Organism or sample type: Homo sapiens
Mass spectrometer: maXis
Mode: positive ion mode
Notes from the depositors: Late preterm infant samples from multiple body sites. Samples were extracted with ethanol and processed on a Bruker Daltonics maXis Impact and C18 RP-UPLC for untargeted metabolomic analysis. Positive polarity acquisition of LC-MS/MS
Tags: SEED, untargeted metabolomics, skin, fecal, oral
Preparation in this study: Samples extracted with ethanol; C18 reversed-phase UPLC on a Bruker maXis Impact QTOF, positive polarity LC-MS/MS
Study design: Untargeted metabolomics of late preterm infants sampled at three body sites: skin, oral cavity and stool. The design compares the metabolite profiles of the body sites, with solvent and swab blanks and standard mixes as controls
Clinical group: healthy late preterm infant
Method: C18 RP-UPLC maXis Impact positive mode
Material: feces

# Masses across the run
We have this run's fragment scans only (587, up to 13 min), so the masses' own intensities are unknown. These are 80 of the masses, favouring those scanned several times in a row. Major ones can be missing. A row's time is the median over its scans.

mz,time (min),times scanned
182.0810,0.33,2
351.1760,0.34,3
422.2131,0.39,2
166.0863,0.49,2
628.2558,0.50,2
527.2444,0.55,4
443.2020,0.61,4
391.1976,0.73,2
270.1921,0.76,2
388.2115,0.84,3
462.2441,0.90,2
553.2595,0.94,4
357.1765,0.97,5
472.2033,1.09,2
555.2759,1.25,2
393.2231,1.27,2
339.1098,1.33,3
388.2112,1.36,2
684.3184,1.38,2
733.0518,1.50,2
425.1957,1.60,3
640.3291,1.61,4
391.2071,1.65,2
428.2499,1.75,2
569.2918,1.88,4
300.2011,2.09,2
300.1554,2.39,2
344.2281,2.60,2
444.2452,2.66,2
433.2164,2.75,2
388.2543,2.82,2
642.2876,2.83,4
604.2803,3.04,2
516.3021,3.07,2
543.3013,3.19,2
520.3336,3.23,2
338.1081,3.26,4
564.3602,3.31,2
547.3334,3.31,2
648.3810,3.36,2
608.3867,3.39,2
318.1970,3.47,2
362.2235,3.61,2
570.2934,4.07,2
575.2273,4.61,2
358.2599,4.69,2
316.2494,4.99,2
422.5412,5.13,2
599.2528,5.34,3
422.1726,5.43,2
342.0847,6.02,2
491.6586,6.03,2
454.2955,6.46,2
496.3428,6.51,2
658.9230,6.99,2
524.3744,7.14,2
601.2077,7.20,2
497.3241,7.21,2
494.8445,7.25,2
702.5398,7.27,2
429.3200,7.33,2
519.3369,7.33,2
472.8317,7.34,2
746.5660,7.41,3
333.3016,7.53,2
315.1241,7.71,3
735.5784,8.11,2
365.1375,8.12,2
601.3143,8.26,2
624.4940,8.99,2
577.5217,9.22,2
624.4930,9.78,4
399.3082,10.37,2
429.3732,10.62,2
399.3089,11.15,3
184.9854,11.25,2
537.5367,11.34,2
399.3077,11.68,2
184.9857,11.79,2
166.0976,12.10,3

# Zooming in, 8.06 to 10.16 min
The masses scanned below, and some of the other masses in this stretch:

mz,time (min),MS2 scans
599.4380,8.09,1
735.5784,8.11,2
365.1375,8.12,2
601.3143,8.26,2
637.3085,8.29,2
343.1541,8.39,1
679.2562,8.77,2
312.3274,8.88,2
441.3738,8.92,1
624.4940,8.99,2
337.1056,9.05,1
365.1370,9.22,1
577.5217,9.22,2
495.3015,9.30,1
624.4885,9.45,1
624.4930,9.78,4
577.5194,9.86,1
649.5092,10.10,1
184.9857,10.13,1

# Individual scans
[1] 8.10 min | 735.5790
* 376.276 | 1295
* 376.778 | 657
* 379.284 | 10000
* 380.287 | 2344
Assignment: Ion formula C42H80NaO8+; adduct and structure open.

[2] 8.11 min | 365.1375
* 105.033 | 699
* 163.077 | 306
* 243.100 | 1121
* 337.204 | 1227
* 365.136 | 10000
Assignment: Ion formula probably C20H22NaO5+.
Assigned peaks: 365.136 C20H22NaO5+ precursor; 243.100 C13H16NaO3+; 105.033 C7H5O+

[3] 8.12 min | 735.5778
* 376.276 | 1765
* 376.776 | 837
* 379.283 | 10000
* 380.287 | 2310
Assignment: Ion formula C42H80NaO8+; adduct and structure open. Class: Glycerolipids.

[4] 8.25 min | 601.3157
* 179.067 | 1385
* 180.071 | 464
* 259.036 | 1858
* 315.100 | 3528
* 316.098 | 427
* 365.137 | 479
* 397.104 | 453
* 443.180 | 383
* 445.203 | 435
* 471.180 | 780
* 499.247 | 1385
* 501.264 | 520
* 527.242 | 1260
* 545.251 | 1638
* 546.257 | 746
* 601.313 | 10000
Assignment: C28H51NaO10P+; most likely C28H51O10P as [M+Na]+. No structure assigned. A better scan would help confirm this.
Assigned peaks: 601.313 C28H51NaO10P+ precursor; 545.251 C24H43NaO10P+ (loss of C4H8); 527.242 C24H41NaO9P+ (loss of C4H10O); 471.180 C20H33NaO9P+; 443.180 C19H33NaO8P+; 179.067 C8H12NaO3+

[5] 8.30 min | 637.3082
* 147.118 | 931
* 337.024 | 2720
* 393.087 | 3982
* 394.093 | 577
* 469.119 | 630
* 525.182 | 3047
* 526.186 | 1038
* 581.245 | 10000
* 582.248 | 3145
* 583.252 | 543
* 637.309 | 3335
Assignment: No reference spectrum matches. No confident formula. Mass differences fit C4H8 to 581.245. Low-mass fragments fit 147.118 C11H15+.

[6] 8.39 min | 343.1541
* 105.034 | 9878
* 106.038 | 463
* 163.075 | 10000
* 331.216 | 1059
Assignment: [M+H]+ of C20H22O5; a weak lead is 3-(2-benzoyloxypropoxy)propyl benzoate, CC(COCCCOC(=O)c1ccccc1)OC(=O)c1ccccc1 or something close to it. Class: Benzene and substituted derivatives.
Assigned peaks: 163.075 C10H11O2+; 105.034 C7H5O+

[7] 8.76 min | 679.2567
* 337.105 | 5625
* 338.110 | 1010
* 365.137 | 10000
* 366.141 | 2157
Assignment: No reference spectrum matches. Candidate ion formulas, none certain: C28H43N2O17+, score 0.12.

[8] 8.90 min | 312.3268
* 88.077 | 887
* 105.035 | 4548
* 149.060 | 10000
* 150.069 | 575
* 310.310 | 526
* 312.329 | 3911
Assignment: Ion formula C20H42NO+; adduct and structure open. A better scan would help confirm this. Some main peaks are unassigned, so the spectrum may be mixed.

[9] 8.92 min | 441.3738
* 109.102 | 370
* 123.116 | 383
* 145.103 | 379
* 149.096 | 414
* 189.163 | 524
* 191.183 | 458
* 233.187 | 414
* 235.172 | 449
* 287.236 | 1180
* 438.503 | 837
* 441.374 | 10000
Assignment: C30H49O2+; most likely C30H48O2 as [M+H]+. No structure assigned. Class: Prenol lipids.
Assigned peaks: 441.374 C30H49O2+ precursor; 287.236 C20H31O+; 189.163 C14H21+; 149.096 C10H13O+; 145.103 C11H13+; 109.102 C8H13+
Chance of each structure for C30H48O2 [M+H]+: 11-oxo-beta-amyrin, CC1(C)CCC2(C)CCC3(C)C(=CC(=O)C4C5(C)CCC(O)C(C)(C)C5CCC43C)C2C1 (0.14); 11-oxo-alpha-amyrin, CC1CCC2(C)CCC3(C)C(=CC(=O)C4C5(C)CCC(O)C(C)(C)C5CCC43C)C2C1C (0.13); none of these (0.73)

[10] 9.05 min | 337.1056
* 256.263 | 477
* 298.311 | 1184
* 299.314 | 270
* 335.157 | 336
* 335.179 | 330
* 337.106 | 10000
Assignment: Ion formula probably C18H18NaO5+. A better scan would help confirm this.

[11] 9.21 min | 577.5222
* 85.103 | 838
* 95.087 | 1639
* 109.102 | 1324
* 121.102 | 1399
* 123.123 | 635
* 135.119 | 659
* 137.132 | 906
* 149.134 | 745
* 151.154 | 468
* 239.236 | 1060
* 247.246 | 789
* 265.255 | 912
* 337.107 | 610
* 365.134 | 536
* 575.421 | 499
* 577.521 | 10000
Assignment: Ion formula probably C37H69O4+.
Assigned peaks: 577.521 C37H69O4+ precursor; 265.255 C18H33O+; 239.236 C16H31O+; 149.134 C11H17+; 137.132 C10H17+; 135.119 C10H15+; 121.102 C9H13+; 109.102 C8H13+; 95.087 C7H11+; 85.103 C6H13+

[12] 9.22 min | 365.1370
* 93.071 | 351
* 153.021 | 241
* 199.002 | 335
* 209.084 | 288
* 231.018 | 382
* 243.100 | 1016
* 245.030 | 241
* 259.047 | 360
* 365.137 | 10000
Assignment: Ion formula probably C20H22NaO5+. A better scan would help confirm this.
Assigned peaks: 365.137 C20H22NaO5+ precursor; 243.100 C13H16NaO3+; 93.071 C7H9+
Chance of each structure for C20H22O5 [M+Na]+: 2-(2-benzoyloxypropoxy)propyl benzoate, CC(COC(=O)c1ccccc1)OCC(C)OC(=O)c1ccccc1 (0.22); 3-(3-benzoyloxypropoxy)propyl benzoate, O=C(OCCCOCCCOC(=O)c1ccccc1)c1ccccc1 (0.12); [2,2-bis(hydroxymethyl)-5-oxo-5-phenylpentyl] benzoate, O=C(CCC(CO)(CO)COC(=O)c1ccccc1)c1ccccc1 (0.08); none of these (0.58)

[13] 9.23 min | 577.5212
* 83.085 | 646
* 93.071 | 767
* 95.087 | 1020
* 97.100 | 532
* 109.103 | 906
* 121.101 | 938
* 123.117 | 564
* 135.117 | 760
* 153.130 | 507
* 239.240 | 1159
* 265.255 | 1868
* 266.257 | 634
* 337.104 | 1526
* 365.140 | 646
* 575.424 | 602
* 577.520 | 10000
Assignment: Ion formula probably C37H69O4+.
Assigned peaks: 577.520 C37H69O4+ precursor; 265.255 C18H33O+; 135.117 C10H15+; 123.117 C9H15+; 121.101 C9H13+; 109.103 C8H13+; 97.100 C7H13+; 93.071 C7H9+; 83.085 C6H11+

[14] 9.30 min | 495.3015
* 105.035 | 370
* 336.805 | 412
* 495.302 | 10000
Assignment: Ion formula C29H45NaO3P+; adduct and structure open. This ion alone may not settle the call.

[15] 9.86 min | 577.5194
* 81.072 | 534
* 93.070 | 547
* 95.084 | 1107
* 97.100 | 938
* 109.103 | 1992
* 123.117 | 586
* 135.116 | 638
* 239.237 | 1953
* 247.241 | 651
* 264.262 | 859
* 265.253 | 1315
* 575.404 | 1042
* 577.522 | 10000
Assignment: Ion formula probably C37H69O4+.
Assigned peaks: 577.522 C37H69O4+ precursor; 265.253 C18H33O+; 247.241 C18H31+; 239.237 C16H31O+; 135.116 C10H15+; 123.117 C9H15+; 109.103 C8H13+; 93.070 C7H9+

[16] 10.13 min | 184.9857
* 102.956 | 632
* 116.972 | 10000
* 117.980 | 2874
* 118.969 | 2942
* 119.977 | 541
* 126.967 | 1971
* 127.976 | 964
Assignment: Reads as inorganic or metal-containing ion.

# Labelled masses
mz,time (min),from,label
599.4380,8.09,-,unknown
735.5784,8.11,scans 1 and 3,C42H80NaO8+
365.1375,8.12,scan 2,tentatively C20H22NaO5+
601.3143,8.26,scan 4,probably C28H51O10P [M+Na]+
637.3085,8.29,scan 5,unknown
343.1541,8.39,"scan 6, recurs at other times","tentatively 3-(2-benzoyloxypropoxy)propyl benzoate or an isomer, C20H22O5 [M+H]+, usually a lab contaminant (perhaps background, or a peak's tail)"
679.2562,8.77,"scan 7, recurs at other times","unknown (perhaps background, or a peak's tail)"
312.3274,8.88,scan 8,probably C20H42NO+ (the spectrum may be mixed)
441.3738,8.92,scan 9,probably C30H48O2 [M+H]+
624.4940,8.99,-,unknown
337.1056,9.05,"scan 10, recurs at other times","tentatively C18H18NaO5+ (perhaps background, or a peak's tail)"
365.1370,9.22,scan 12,tentatively C20H22NaO5+
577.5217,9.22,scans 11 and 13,tentatively C37H69O4+
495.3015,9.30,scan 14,probably C29H45NaO3P+
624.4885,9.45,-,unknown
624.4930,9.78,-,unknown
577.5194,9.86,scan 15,tentatively C37H69O4+
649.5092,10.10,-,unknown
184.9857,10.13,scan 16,probably an inorganic or metal-containing ion